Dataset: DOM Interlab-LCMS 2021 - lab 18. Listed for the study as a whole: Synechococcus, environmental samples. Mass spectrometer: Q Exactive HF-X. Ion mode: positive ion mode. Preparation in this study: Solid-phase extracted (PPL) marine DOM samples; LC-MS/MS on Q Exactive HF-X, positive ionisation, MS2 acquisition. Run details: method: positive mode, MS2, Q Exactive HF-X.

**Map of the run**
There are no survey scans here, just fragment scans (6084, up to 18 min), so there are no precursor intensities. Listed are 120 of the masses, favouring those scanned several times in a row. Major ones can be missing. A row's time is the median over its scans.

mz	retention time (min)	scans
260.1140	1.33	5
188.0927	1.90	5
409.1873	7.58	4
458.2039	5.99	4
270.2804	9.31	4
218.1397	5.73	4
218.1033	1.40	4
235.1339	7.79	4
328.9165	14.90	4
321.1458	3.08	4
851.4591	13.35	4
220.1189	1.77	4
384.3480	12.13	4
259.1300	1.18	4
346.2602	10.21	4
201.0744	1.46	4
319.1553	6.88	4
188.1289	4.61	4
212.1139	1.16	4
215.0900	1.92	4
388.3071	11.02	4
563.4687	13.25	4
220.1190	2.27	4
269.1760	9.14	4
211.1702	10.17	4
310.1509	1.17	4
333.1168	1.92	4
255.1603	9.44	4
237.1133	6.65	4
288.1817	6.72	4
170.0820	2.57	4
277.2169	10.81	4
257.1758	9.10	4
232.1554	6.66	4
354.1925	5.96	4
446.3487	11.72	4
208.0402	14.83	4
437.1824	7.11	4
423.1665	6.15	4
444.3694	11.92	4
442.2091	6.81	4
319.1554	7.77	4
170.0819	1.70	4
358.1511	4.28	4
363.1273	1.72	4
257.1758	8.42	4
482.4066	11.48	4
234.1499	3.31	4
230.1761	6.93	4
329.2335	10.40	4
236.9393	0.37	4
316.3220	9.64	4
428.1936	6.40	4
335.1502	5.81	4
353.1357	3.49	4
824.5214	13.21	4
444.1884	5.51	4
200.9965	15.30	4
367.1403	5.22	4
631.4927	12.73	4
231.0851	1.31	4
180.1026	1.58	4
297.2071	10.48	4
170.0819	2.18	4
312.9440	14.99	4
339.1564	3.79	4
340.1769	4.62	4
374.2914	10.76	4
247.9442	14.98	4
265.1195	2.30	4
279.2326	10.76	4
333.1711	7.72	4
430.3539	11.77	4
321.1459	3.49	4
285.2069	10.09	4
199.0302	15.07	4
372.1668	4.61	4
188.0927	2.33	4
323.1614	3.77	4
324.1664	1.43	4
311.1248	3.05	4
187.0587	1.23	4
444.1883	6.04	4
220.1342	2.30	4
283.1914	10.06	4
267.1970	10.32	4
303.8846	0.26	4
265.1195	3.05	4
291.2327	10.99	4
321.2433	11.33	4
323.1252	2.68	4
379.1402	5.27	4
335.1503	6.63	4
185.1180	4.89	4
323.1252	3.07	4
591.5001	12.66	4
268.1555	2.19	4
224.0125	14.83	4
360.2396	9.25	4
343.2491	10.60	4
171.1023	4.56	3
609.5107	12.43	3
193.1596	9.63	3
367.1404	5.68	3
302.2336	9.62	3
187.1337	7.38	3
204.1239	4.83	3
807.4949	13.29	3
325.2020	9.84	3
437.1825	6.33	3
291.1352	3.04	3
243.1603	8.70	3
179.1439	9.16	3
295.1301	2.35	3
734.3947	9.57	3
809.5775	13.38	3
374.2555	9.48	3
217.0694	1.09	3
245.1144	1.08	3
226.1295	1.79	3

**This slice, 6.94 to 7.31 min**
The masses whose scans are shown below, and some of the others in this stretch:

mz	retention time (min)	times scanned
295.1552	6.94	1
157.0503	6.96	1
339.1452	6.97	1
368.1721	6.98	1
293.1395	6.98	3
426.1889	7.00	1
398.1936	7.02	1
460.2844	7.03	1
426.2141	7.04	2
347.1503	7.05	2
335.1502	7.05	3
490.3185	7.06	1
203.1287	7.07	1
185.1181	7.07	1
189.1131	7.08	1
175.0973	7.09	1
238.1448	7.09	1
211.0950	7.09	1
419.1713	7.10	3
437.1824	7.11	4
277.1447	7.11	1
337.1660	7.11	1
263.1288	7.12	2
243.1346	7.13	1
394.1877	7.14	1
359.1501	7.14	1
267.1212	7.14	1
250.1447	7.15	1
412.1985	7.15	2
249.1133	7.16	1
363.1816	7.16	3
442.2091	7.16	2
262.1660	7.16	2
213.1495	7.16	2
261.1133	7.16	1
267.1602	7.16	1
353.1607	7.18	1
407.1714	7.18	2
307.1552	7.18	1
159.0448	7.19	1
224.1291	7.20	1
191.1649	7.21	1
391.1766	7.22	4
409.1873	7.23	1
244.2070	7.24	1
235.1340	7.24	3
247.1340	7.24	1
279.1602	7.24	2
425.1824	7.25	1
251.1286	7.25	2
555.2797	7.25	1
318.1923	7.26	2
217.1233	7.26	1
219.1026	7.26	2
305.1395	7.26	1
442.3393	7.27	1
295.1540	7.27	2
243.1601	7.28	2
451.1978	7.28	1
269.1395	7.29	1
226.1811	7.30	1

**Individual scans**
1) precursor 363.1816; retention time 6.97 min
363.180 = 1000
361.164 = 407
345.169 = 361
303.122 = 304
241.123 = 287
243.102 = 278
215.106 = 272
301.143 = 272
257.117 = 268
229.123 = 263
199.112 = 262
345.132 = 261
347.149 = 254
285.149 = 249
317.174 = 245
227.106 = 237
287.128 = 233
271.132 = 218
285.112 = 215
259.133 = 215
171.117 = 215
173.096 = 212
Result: Ion C20H27O6+, likely [M+H]+ of C20H26O6; structure open. Estimated probability 0.95.
Assigned peaks: 363.180 = precursor | 347.149 = C19H23O6+ (loss of CH4) | 345.169 = C20H25O5+ (loss of H2O) | 317.174 = C19H25O4+ (loss of CH2O2) | 303.122 = C17H19O5+ (loss of C3H8O) | 301.143 = C18H21O4+ (loss of C2H6O2) | 287.128 = C17H19O4+ (loss of C3H8O2) | 285.149 = C18H21O3+ (loss of C2H6O3) | 285.112 = C17H17O4+ | 271.132 = C17H19O3+ (loss of C3H8O3) | 259.133 = C16H19O3+ (loss of C4H8O3) | 257.117 = C16H17O3+ (loss of C4H10O3) | 243.102 = C15H15O3+ (loss of C5H12O3) | 241.123 = C16H17O2+ (loss of C4H10O4) | 229.123 = C15H17O2+ (loss of C5H10O4) | 227.106 = C15H15O2+ (loss of C5H12O4) | 215.106 = C14H15O2+ (loss of C6H12O4) | 199.112 = C14H15O+ (loss of C6H12O5) | 173.096 = C12H13O+ (loss of C8H14O5) | 171.117 = C13H15+ (loss of C7H12O6)

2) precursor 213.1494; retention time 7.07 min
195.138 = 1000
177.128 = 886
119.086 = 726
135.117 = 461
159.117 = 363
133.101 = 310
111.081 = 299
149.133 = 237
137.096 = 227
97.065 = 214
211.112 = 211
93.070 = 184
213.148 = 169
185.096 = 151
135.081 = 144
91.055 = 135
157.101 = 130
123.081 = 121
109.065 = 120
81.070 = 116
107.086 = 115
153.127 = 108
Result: Ion formula C12H21O3+; adduct and structure open. Estimated probability 1.00.
Assigned peaks: 213.148 = precursor | 195.138 = C12H19O2+ (loss of H2O) | 177.128 = C12H17O+ (loss of 2 H2O) | 159.117 = C12H15+ (loss of 3 H2O) | 153.127 = C10H17O+ (loss of C2H4O2) | 149.133 = C11H17+ (loss of CH2O2 + H2O) | 137.096 = C9H13O+ (loss of C3H8O2) | 135.117 = C10H15+ (loss of C2H6O3) | 135.081 = C9H11O+ | 133.101 = C10H13+ | 123.081 = C8H11O+ (loss of C4H10O2) | 119.086 = C9H11+ | 111.081 = C7H11O+ (loss of C5H10O2) | 109.065 = C7H9O+ (loss of C5H12O2) | 107.086 = C8H11+ (loss of C4H10O3) | 97.065 = C6H9O+ (loss of C6H12O2) | 93.070 = C7H9+ (loss of C5H12O3) | 91.055 = C7H7+ | 81.070 = C6H9+ (loss of C6H12O3)

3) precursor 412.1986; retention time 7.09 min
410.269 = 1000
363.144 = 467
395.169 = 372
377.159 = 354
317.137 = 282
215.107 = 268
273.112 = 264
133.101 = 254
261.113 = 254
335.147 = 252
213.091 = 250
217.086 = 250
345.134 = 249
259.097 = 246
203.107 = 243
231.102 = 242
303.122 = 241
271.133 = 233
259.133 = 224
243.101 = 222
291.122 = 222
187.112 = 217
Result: Tentative composition C20H30NO8+. Estimated probability 0.57.
Assigned peaks: 377.159 = C20H25O7+ (loss of H2O + NH3) | 363.144 = C19H23O7+ | 345.134 = C19H21O6+ | 303.122 = C17H19O5+ | 291.122 = C16H19O5+ (loss of C4H11NO3) | 271.133 = C17H19O3+ | 261.113 = C15H17O4+ (loss of C5H13NO4) | 259.133 = C16H19O3+ (loss of C4H11NO5) | 231.102 = C14H15O3+ (loss of C6H15NO5) | 217.086 = C13H13O3+ (loss of C7H17NO5) | 215.107 = C14H15O2+ (loss of C6H15NO6) | 213.091 = C14H13O2+ | 203.107 = C13H15O2+ | 187.112 = C13H15O+ | 133.101 = C10H13+
Chance of each structure for C20H26O8 [M+NH4]+: COC(=O)C(C)C1OC(=O)C=C2C1C(O)C1OC(=O)C3(C)CCC(O)C2(C)C13, p=13% | none of these, p=87%

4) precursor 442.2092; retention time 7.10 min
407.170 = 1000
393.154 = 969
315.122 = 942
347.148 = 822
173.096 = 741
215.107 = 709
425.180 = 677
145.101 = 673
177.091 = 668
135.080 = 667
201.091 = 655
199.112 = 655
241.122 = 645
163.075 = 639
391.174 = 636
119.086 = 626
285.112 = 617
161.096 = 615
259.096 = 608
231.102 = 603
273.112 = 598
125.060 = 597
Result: Tentative composition C21H32NO9+. Estimated probability 0.59.
Assigned peaks: 425.180 = C21H29O9+ (loss of NH3) | 407.170 = C21H27O8+ (loss of H2O + NH3) | 393.154 = C20H25O8+ | 315.122 = C18H19O5+ | 241.122 = C16H17O2+ | 231.102 = C14H15O3+ | 215.107 = C14H15O2+ | 201.091 = C13H13O2+ | 199.112 = C14H15O+ | 177.091 = C11H13O2+ | 173.096 = C12H13O+ | 163.075 = C10H11O2+ | 161.096 = C11H13O+ | 145.101 = C11H13+ | 135.080 = C9H11O+ | 125.060 = C7H9O2+ | 119.086 = C9H11+

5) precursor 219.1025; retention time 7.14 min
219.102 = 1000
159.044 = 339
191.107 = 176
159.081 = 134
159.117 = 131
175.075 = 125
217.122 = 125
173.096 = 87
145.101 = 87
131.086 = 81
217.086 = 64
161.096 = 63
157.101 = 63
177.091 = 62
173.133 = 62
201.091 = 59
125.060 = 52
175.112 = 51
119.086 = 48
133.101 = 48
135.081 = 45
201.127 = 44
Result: Ion formula C13H15O3+; adduct and structure open. Estimated probability 1.00.
Assigned peaks: 219.102 = precursor | 201.091 = C13H13O2+ (loss of H2O) | 191.107 = C12H15O2+ (loss of CO) | 177.091 = C11H13O2+ (loss of C2H2O) | 175.112 = C12H15O+ (loss of CO2) | 175.075 = C11H11O2+ (loss of C2H4O) | 173.096 = C12H13O+ (loss of CH2O2) | 161.096 = C11H13O+ (loss of C2H2O2) | 159.081 = C11H11O+ (loss of C2H4O2) | 159.044 = C10H7O2+ (loss of C3H8O) | 157.101 = C12H13+ (loss of CH2O3) | 145.101 = C11H13+ (loss of C2H2O3) | 135.081 = C9H11O+ (loss of C4H4O2) | 133.101 = C10H13+ (loss of C3H2O3) | 131.086 = C10H11+ (loss of C3H4O3) | 125.060 = C7H9O2+ (loss of C6H6O) | 119.086 = C9H11+ (loss of C4H4O3)

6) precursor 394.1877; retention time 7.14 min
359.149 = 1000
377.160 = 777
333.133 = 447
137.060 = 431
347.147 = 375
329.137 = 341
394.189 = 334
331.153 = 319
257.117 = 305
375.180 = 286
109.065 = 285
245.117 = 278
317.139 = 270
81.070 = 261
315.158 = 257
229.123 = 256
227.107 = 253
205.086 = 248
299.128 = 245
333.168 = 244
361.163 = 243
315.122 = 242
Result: Ion C20H28NO7+, likely [M+NH4]+ of C20H24O7; structure open. Estimated probability 0.98.
Assigned peaks: 394.189 = precursor | 377.160 = C20H25O7+ (loss of NH3) | 359.149 = C20H23O6+ (loss of H2O + NH3) | 333.133 = C18H21O6+ (loss of C2H7NO) | 317.139 = C18H21O5+ (loss of C2H7NO2) | 315.122 = C18H19O5+ | 299.128 = C18H19O4+ | 257.117 = C16H17O3+ (loss of C4H11NO4) | 245.117 = C15H17O3+ (loss of C5H11NO4) | 229.123 = C15H17O2+ (loss of C5H11NO5) | 227.107 = C15H15O2+ (loss of C5H13NO5) | 205.086 = C12H13O3+ (loss of C8H15NO4) | 137.060 = C8H9O2+ | 109.065 = C7H9O+ | 81.070 = C6H9+

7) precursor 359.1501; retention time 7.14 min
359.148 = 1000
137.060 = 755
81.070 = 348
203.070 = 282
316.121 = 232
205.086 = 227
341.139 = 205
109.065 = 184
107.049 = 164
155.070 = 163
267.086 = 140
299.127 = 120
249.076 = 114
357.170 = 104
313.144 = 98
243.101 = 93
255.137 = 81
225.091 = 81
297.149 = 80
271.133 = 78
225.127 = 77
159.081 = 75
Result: Appears at about the same time as scan 6, and the two masses fit one molecule, C20H24O7, as [M+NH4]+ there and [M+H-H2O]+ here. The ion is then C20H23O6+.
Assigned peaks: 359.148 = precursor | 341.139 = C20H21O5+ (loss of H2O) | 313.144 = C19H21O4+ (loss of CH2O2) | 297.149 = C19H21O3+ (loss of CH2O3) | 271.133 = C17H19O3+ (loss of C3H4O3) | 267.086 = C13H15O6+ (loss of C7H8) | 249.076 = C13H13O5+ (loss of C7H10O) | 243.101 = C15H15O3+ (loss of C5H8O3) | 225.127 = C16H17O+ (loss of C4H6O5) | 225.091 = C15H13O2+ (loss of C5H10O4) | 205.086 = C12H13O3+ (loss of C8H10O3) | 203.070 = C12H11O3+ (loss of C8H12O3) | 159.081 = C11H11O+ | 155.070 = C8H11O3+ | 137.060 = C8H9O2+ | 109.065 = C7H9O+ | 107.049 = C7H7O+ | 81.070 = C6H9+

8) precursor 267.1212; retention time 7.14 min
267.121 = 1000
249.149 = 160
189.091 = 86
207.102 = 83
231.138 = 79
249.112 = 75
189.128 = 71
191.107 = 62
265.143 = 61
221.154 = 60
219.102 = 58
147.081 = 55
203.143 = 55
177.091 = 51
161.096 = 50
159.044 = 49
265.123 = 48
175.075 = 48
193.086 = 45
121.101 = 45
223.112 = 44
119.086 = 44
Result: Ion formula C12H20NaO5+; adduct and structure open. This ion alone may not settle the call.

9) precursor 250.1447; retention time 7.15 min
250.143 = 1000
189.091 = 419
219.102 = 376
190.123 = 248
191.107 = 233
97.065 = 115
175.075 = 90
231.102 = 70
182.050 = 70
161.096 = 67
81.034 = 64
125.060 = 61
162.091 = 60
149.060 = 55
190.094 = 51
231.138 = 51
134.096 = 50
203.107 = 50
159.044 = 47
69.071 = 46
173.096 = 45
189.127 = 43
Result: Ion formula C14H20NO3+; adduct and structure open. Estimated probability 1.00.
Assigned peaks: 250.143 = precursor | 219.102 = C13H15O3+ (loss of CH5N) | 203.107 = C13H15O2+ (loss of CH5NO) | 191.107 = C12H15O2+ (loss of C2H5NO) | 190.123 = C12H16NO+ (loss of C2H4O2) | 189.127 = C13H17O+ (loss of CH3NO2) | 189.091 = C12H13O2+ (loss of C2H7NO) | 175.075 = C11H11O2+ (loss of C3H9NO) | 173.096 = C12H13O+ (loss of C2H7NO2) | 162.091 = C10H12NO+ (loss of C4H8O2) | 161.096 = C11H13O+ (loss of C3H7NO2) | 149.060 = C9H9O2+ (loss of C5H11NO) | 134.096 = C9H12N+ (loss of C5H8O3) | 125.060 = C7H9O2+ (loss of C7H11NO) | 97.065 = C6H9O+ (loss of C8H11NO2) | 81.034 = C5H5O+ (loss of C9H15NO2) | 69.071 = C5H9+ (loss of C9H11NO3)

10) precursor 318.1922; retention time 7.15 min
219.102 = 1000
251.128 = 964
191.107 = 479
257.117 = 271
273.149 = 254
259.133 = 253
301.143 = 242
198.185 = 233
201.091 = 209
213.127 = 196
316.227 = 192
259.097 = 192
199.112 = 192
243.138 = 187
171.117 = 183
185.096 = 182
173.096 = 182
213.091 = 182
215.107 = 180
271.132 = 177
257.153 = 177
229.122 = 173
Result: Ion formula C15H28NO6+; adduct and structure open. Estimated probability 1.00.
Assigned peaks: 251.128 = C14H19O4+ | 229.122 = C15H17O2+ | 219.102 = C13H15O3+ | 215.107 = C14H15O2+ | 201.091 = C13H13O2+ | 199.112 = C14H15O+ | 198.185 = C12H24NO+ (loss of C3H4O5) | 191.107 = C12H15O2+ | 185.096 = C13H13O+ | 173.096 = C12H13O+ | 171.117 = C13H15+

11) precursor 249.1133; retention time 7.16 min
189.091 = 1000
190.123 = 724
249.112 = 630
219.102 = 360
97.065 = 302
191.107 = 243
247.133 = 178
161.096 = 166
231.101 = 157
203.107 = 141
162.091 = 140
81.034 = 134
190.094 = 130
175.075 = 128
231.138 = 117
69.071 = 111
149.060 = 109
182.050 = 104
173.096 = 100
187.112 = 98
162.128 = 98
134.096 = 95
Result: Ion formula C14H17O4+; adduct and structure open. Estimated probability 1.00.
Assigned peaks: 249.112 = precursor | 231.101 = C14H15O3+ (loss of H2O) | 219.102 = C13H15O3+ (loss of CH2O) | 203.107 = C13H15O2+ (loss of CH2O2) | 191.107 = C12H15O2+ (loss of C2H2O2) | 189.091 = C12H13O2+ (loss of C2H4O2) | 187.112 = C13H15O+ (loss of CH2O3) | 175.075 = C11H11O2+ (loss of C3H6O2) | 173.096 = C12H13O+ (loss of C2H4O3) | 161.096 = C11H13O+ (loss of C3H4O3) | 149.060 = C9H9O2+ (loss of C5H8O2) | 97.065 = C6H9O+ (loss of C8H8O3) | 81.034 = C5H5O+ (loss of C9H12O3) | 69.071 = C5H9+ (loss of C9H8O4)

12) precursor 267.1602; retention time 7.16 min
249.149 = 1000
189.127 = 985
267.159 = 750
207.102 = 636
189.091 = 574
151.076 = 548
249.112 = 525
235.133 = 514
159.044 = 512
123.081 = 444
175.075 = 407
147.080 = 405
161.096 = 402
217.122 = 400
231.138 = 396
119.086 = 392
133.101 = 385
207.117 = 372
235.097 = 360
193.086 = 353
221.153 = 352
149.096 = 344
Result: Ion formula C15H23O4+; adduct and structure open. Estimated probability 0.99.
Assigned peaks: 267.159 = precursor | 249.149 = C15H21O3+ (loss of H2O) | 235.133 = C14H19O3+ (loss of CH4O) | 231.138 = C15H19O2+ (loss of 2 H2O) | 221.153 = C14H21O2+ (loss of CH2O2) | 217.122 = C14H17O2+ | 207.102 = C12H15O3+ (loss of C3H8O) | 193.086 = C11H13O3+ (loss of C4H10O) | 189.127 = C13H17O+ (loss of C2H6O3) | 189.091 = C12H13O2+ | 161.096 = C11H13O+ (loss of C4H10O3) | 151.076 = C9H11O2+ (loss of C6H12O2) | 149.096 = C10H13O+ (loss of C5H10O3) | 147.080 = C10H11O+ (loss of C5H12O3) | 133.101 = C10H13+ (loss of C5H10O4) | 123.081 = C8H11O+ (loss of C7H12O3) | 119.086 = C9H11+ (loss of C6H12O4)

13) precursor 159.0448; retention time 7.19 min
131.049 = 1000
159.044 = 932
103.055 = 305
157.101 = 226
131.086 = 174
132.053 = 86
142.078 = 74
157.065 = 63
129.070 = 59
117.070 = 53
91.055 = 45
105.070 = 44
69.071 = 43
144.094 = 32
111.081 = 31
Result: Ion formula C10H7O2+; adduct and structure open. Estimated probability 1.00.
Assigned peaks: 159.044 = precursor | 131.049 = C9H7O+ (loss of CO) | 103.055 = C8H7+ (loss of C2O2)
Chance of each structure for C10H6O2 [M+H]+: 1,2-Naphthoquinone, O=C1C=Cc2ccccc2C1=O, p=6% | 1,4-Naphthoquinone, O=C1C=CC(=O)c2ccccc21, p=6% | none of these, p=88%

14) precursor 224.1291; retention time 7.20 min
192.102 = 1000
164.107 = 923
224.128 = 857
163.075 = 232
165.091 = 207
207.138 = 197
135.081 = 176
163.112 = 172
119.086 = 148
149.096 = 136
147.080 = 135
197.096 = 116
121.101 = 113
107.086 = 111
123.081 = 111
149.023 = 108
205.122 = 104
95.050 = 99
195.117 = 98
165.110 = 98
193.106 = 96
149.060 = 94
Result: Ion formula C12H18NO3+; adduct and structure open. Estimated probability 1.00.
Assigned peaks: 224.128 = precursor | 192.102 = C11H14NO2+ (loss of CH4O) | 165.091 = C10H13O2+ (loss of C2H5NO) | 164.107 = C10H14NO+ (loss of C2H4O2) | 163.112 = C11H15O+ (loss of CH3NO2) | 163.075 = C10H11O2+ (loss of C2H7NO) | 149.096 = C10H13O+ (loss of C2H5NO2) | 149.060 = C9H9O2+ (loss of C3H9NO) | 147.080 = C10H11O+ (loss of C2H7NO2) | 135.081 = C9H11O+ (loss of C3H7NO2) | 123.081 = C8H11O+ (loss of C4H7NO2) | 121.101 = C9H13+ (loss of C3H5NO3) | 119.086 = C9H11+ (loss of C3H7NO3) | 107.086 = C8H11+ (loss of C4H7NO3) | 95.050 = C6H7O+ (loss of C6H11NO2)

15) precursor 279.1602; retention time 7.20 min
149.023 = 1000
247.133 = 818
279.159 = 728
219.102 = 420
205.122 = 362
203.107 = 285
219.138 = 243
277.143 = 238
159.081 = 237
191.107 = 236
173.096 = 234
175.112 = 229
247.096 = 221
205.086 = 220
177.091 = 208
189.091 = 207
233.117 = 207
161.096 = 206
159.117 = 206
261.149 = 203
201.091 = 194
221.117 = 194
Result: Ion formula C16H23O4+; adduct and structure open. Estimated probability 1.00.
Assigned peaks: 279.159 = precursor | 261.149 = C16H21O3+ (loss of H2O) | 247.133 = C15H19O3+ (loss of CH4O) | 233.117 = C14H17O3+ (loss of C2H6O) | 221.117 = C13H17O3+ (loss of C3H6O) | 219.138 = C14H19O2+ (loss of C2H4O2) | 219.102 = C13H15O3+ (loss of C3H8O) | 205.122 = C13H17O2+ (loss of C3H6O2) | 205.086 = C12H13O3+ (loss of C4H10O) | 203.107 = C13H15O2+ (loss of C3H8O2) | 201.091 = C13H13O2+ | 191.107 = C12H15O2+ (loss of C4H8O2) | 189.091 = C12H13O2+ (loss of C4H10O2) | 177.091 = C11H13O2+ (loss of C5H10O2) | 175.112 = C12H15O+ (loss of C4H8O3) | 173.096 = C12H13O+ (loss of C4H10O3) | 161.096 = C11H13O+ (loss of C5H10O3) | 159.117 = C12H15+ (loss of C4H8O4) | 159.081 = C11H11O+ (loss of C5H12O3) | 149.023 = C8H5O3+ (loss of C8H18O)

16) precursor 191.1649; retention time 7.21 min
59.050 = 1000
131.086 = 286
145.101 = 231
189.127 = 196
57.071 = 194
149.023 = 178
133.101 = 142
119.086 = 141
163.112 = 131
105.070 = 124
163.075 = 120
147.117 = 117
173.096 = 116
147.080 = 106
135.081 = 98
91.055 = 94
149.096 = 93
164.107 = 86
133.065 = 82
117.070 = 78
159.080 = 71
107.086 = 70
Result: Ion C10H23O3+, likely [M+H]+ of C10H22O3; structure open.

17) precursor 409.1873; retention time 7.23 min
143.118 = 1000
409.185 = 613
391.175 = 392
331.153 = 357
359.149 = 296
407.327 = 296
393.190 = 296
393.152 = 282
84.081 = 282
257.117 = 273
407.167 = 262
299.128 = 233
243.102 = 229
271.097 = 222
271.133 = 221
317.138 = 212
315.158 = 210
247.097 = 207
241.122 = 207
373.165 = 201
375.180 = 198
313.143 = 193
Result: Precursor loses H2O to 391.175, 2 H2O to 373.165. Fragments with one fitting formula: 84.081 C5H10N+.

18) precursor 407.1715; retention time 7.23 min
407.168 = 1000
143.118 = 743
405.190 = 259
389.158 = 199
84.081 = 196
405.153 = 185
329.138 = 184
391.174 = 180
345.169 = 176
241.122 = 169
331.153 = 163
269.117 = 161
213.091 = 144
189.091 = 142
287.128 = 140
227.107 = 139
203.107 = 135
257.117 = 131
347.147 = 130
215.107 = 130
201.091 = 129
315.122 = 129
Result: Precursor loses C6H12O6 to 227.107. Fragments with one fitting formula: 84.081 C5H10N+.

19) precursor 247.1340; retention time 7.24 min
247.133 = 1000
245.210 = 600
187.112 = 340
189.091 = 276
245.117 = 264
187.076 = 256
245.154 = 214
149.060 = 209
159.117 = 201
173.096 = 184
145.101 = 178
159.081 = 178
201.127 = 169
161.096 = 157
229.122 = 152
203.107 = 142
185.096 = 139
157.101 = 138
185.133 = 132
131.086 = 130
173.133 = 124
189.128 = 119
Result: Ion formula C15H19O3+; adduct and structure open. Estimated probability 1.00.
Assigned peaks: 247.133 = precursor | 229.122 = C15H17O2+ (loss of H2O) | 203.107 = C13H15O2+ (loss of C2H4O) | 201.127 = C14H17O+ (loss of CH2O2) | 189.128 = C13H17O+ (loss of C2H2O2) | 189.091 = C12H13O2+ (loss of C3H6O) | 187.112 = C13H15O+ (loss of C2H4O2) | 187.076 = C12H11O2+ (loss of C3H8O) | 185.133 = C14H17+ (loss of CH2O3) | 185.096 = C13H13O+ (loss of C2H6O2) | 173.133 = C13H17+ (loss of C2H2O3) | 173.096 = C12H13O+ (loss of C3H6O2) | 161.096 = C11H13O+ (loss of C4H6O2) | 159.117 = C12H15+ (loss of C3H4O3) | 159.081 = C11H11O+ (loss of C4H8O2) | 157.101 = C12H13+ (loss of C3H6O3) | 149.060 = C9H9O2+ (loss of C6H10O) | 145.101 = C11H13+ (loss of C4H6O3) | 131.086 = C10H11+ (loss of C5H8O3)

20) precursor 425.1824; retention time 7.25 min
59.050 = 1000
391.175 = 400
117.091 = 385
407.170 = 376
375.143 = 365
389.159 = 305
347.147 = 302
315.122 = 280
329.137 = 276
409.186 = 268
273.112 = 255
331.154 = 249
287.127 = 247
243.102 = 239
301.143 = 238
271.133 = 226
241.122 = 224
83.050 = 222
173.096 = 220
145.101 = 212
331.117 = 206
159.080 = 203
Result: Tentative composition C21H29O9+. Estimated probability 0.81.
Assigned peaks: 407.170 = C21H27O8+ (loss of H2O) | 389.159 = C21H25O7+ (loss of 2 H2O) | 375.143 = C20H23O7+ | 331.154 = C19H23O5+ (loss of C2H6O4) | 331.117 = C18H19O6+ | 315.122 = C18H19O5+ | 301.143 = C18H21O4+ (loss of C3H8O5) | 273.112 = C16H17O4+ (loss of C5H12O5) | 271.133 = C17H19O3+ (loss of C4H10O6) | 243.102 = C15H15O3+ (loss of C6H14O6) | 241.122 = C16H17O2+ (loss of C5H12O7) | 173.096 = C12H13O+ | 159.080 = C11H11O+ | 145.101 = C11H13+ | 117.091 = C6H13O2+ | 83.050 = C5H7O+ | 59.050 = C3H7O+

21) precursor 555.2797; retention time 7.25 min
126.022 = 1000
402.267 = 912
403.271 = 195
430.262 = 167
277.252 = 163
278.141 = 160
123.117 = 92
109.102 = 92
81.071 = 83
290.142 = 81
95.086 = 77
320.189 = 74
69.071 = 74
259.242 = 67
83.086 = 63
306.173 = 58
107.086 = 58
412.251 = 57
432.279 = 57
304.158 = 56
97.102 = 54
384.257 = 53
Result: Ion C24H47N2O8S2+, likely [M+H]+ of C24H46N2O8S2; structure open. Estimated probability 0.74.
Assigned peaks: 432.279 = C22H42NO5S+ (loss of C2H5NO3S) | 430.262 = C22H40NO5S+ (loss of C2H7NO3S) | 412.251 = C22H38NO4S+ | 402.267 = C21H40NO4S+ (loss of C3H7NO4S) | 384.257 = C21H38NO3S+ (loss of C3H9NO5S) | 320.189 = C15H30NO4S+ | 306.173 = C14H28NO4S+ | 304.158 = C14H26NO4S+ | 290.142 = C13H24NO4S+ | 278.141 = C18H18N2O+• | 277.252 = C19H33O+ | 259.242 = C19H31+ | 126.022 = C2H8NO3S+ | 123.117 = C9H15+ | 109.102 = C8H13+ | 107.086 = C8H11+ | 97.102 = C7H13+ | 95.086 = C7H11+ | 83.086 = C6H11+ | 81.071 = C6H9+ | 69.071 = C5H9+

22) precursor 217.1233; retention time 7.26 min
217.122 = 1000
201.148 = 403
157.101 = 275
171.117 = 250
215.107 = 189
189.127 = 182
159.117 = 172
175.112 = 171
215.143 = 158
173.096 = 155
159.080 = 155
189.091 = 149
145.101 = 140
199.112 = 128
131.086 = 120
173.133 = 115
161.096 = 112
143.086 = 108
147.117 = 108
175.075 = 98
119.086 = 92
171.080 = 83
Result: Ion formula C14H17O2+; adduct and structure open. Estimated probability 0.99.
Assigned peaks: 217.122 = precursor | 199.112 = C14H15O+ (loss of H2O) | 189.127 = C13H17O+ (loss of CO) | 189.091 = C12H13O2+ (loss of C2H4) | 175.112 = C12H15O+ (loss of C2H2O) | 175.075 = C11H11O2+ (loss of C3H6) | 173.133 = C13H17+ (loss of CO2) | 173.096 = C12H13O+ (loss of C2H4O) | 171.117 = C13H15+ (loss of CH2O2) | 171.080 = C12H11O+ (loss of C2H6O) | 161.096 = C11H13O+ (loss of C3H4O) | 159.117 = C12H15+ (loss of C2H2O2) | 159.080 = C11H11O+ (loss of C3H6O) | 157.101 = C12H13+ (loss of C2H4O2) | 147.117 = C11H15+ (loss of C3H2O2) | 145.101 = C11H13+ (loss of C3H4O2) | 143.086 = C11H11+ (loss of C3H6O2) | 131.086 = C10H11+ (loss of C4H6O2) | 119.086 = C9H11+ (loss of C5H6O2)

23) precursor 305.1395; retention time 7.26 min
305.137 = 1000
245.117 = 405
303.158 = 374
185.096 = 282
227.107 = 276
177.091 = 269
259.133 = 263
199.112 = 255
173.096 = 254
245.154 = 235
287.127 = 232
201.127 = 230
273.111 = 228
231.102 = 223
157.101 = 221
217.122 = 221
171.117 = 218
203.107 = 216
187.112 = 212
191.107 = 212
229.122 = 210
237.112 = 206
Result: Ion formula C17H21O5+; adduct and structure open. Estimated probability 1.00.
Assigned peaks: 305.137 = precursor | 287.127 = C17H19O4+ (loss of H2O) | 259.133 = C16H19O3+ (loss of CH2O2) | 245.117 = C15H17O3+ (loss of C2H4O2) | 237.112 = C13H17O4+ (loss of C4H4O) | 231.102 = C14H15O3+ (loss of C3H6O2) | 229.122 = C15H17O2+ (loss of C2H4O3) | 227.107 = C15H15O2+ (loss of C2H6O3) | 217.122 = C14H17O2+ (loss of C3H4O3) | 203.107 = C13H15O2+ (loss of C4H6O3) | 201.127 = C14H17O+ (loss of C3H4O4) | 199.112 = C14H15O+ (loss of C3H6O4) | 191.107 = C12H15O2+ (loss of C5H6O3) | 187.112 = C13H15O+ (loss of C4H6O4) | 185.096 = C13H13O+ (loss of C4H8O4) | 177.091 = C11H13O2+ (loss of C6H8O3) | 173.096 = C12H13O+ (loss of C5H8O4) | 171.117 = C13H15+ (loss of C4H6O5) | 157.101 = C12H13+ (loss of C5H8O5)

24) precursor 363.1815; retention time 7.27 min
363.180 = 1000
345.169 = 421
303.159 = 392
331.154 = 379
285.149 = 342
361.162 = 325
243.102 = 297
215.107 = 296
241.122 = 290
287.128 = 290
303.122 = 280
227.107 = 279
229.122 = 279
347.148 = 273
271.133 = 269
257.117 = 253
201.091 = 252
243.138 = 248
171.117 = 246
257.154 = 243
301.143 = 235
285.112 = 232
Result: Ion C20H27O6+, likely [M+H]+ of C20H26O6; structure open. Estimated probability 0.91.
Assigned peaks: 363.180 = precursor | 331.154 = C19H23O5+ (loss of CH4O) | 303.159 = C18H23O4+ (loss of C2H4O2) | 303.122 = C17H19O5+ (loss of C3H8O) | 301.143 = C18H21O4+ (loss of C2H6O2) | 287.128 = C17H19O4+ (loss of C3H8O2) | 285.149 = C18H21O3+ (loss of C2H6O3) | 285.112 = C17H17O4+ | 271.133 = C17H19O3+ (loss of C3H8O3) | 257.154 = C17H21O2+ (loss of C3H6O4) | 257.117 = C16H17O3+ (loss of C4H10O3) | 243.138 = C16H19O2+ (loss of C4H8O4) | 243.102 = C15H15O3+ (loss of C5H12O3) | 241.122 = C16H17O2+ (loss of C4H10O4) | 229.122 = C15H17O2+ (loss of C5H10O4) | 227.107 = C15H15O2+ (loss of C5H12O4) | 215.107 = C14H15O2+ (loss of C6H12O4) | 201.091 = C13H13O2+ (loss of C7H14O4) | 171.117 = C13H15+ (loss of C7H12O6)

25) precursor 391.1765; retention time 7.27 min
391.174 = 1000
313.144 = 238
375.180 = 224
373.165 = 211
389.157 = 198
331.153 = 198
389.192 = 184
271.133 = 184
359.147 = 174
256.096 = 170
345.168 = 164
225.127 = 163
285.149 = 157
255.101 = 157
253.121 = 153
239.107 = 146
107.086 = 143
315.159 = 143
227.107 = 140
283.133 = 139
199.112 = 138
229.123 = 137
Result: Ion C21H27O7+, likely [M+H]+ of C21H26O7; structure open. Estimated probability 0.89. Likely class: Prenol lipids.
Assigned peaks: 391.174 = precursor | 373.165 = C21H25O6+ (loss of H2O) | 315.159 = C19H23O4+ (loss of C2H4O3) | 313.144 = C19H21O4+ (loss of C2H6O3) | 285.149 = C18H21O3+ (loss of C3H6O4) | 283.133 = C18H19O3+ (loss of C3H8O4) | 271.133 = C17H19O3+ (loss of C4H8O4) | 256.096 = C12H16O6+• | 255.101 = C16H15O3+ (loss of C5H12O4) | 239.107 = C16H15O2+ (loss of C5H12O5) | 229.123 = C15H17O2+ (loss of C6H10O5) | 227.107 = C15H15O2+ (loss of C6H12O5) | 225.127 = C16H17O+ (loss of C5H10O6) | 199.112 = C14H15O+ (loss of C7H12O6) | 107.086 = C8H11+
Chance of each structure for C21H26O7 [M+H]+: Salvinorin B, COC(=O)C1CC(O)C(=O)C2C1(C)CCC1C(=O)OC(c3ccoc3)CC12C, p=31% | COC1=CC(O)C2CC3OC(=O)CC4C(C)=C(OC)C(=O)C(C2(C)C1=O)C34C, p=15% | none of these, p=54%

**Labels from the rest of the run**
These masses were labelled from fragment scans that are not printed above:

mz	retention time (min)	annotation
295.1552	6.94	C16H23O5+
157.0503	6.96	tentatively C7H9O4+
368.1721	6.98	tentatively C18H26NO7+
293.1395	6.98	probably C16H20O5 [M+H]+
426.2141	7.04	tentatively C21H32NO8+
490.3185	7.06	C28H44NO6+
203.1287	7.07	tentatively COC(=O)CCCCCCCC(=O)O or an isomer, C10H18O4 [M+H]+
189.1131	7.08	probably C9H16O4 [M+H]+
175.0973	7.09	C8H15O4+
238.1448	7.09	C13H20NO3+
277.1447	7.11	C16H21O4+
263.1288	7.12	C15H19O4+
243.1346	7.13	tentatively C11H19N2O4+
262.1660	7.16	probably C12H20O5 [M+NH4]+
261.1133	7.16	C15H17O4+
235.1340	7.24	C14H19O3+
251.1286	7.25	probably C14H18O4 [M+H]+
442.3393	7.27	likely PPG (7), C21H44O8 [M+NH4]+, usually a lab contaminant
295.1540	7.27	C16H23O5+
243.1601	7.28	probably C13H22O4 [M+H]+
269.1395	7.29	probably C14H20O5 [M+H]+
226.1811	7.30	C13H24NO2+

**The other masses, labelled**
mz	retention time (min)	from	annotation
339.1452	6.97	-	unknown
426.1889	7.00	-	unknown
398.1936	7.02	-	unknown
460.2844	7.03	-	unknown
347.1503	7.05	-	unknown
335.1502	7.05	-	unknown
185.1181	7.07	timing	probably [M+H-H2O]+ of the molecule that gives 203.1287 (tentatively COC(=O)CCCCCCCC(=O)O or an isomer)
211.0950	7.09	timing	probably [M+Na]+ of the molecule that gives 189.1131 (C9H16O4)
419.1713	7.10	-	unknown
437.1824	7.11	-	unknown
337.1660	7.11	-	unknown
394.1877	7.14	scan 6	probably C20H24O7 [M+NH4]+
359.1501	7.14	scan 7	C20H23O6+
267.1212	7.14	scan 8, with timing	probably [M+Na]+ of the molecule that gives 262.1660 (C12H20O5)
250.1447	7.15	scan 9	C14H20NO3+
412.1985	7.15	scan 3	tentatively C20H30NO8+
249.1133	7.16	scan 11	C14H17O4+
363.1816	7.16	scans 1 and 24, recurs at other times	probably C20H26O6 [M+H]+ (perhaps background, or a peak's tail)
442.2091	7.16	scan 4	tentatively C21H32NO9+
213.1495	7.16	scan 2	C12H21O3+
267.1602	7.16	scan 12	C15H23O4+
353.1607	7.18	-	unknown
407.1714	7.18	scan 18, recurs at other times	unknown (perhaps background, or a peak's tail)
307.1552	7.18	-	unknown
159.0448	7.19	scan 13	C10H7O2+
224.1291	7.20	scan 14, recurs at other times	C12H18NO3+ (perhaps background, or a peak's tail)
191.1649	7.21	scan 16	probably C10H22O3 [M+H]+
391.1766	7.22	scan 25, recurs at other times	probably C21H26O7 [M+H]+ (perhaps background, or a peak's tail)
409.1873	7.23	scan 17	unknown
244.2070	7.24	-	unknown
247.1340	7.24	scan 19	C15H19O3+
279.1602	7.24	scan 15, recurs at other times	C16H23O4+ (perhaps background, or a peak's tail)
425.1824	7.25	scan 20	tentatively C21H29O9+
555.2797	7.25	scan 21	probably C24H46N2O8S2 [M+H]+
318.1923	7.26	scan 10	C15H28NO6+
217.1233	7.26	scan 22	C14H17O2+
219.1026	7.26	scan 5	C13H15O3+
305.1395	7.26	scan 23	C17H21O5+
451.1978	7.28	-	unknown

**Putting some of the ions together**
- At 7.07 min, 2 masses probably come from one molecule, tentatively COC(=O)CCCCCCCC(=O)O or an isomer (C10H18O4): 203.1287 [M+H]+ and 185.1181 [M+H-H2O]+.
- At 7.08 min, 2 masses probably come from one molecule, C9H16O4: 189.1131 [M+H]+ and 211.0950 [M+Na]+.
- At 7.16 min, 2 masses probably come from one molecule, C12H20O5: 262.1660 [M+NH4]+ and 267.1212 [M+Na]+.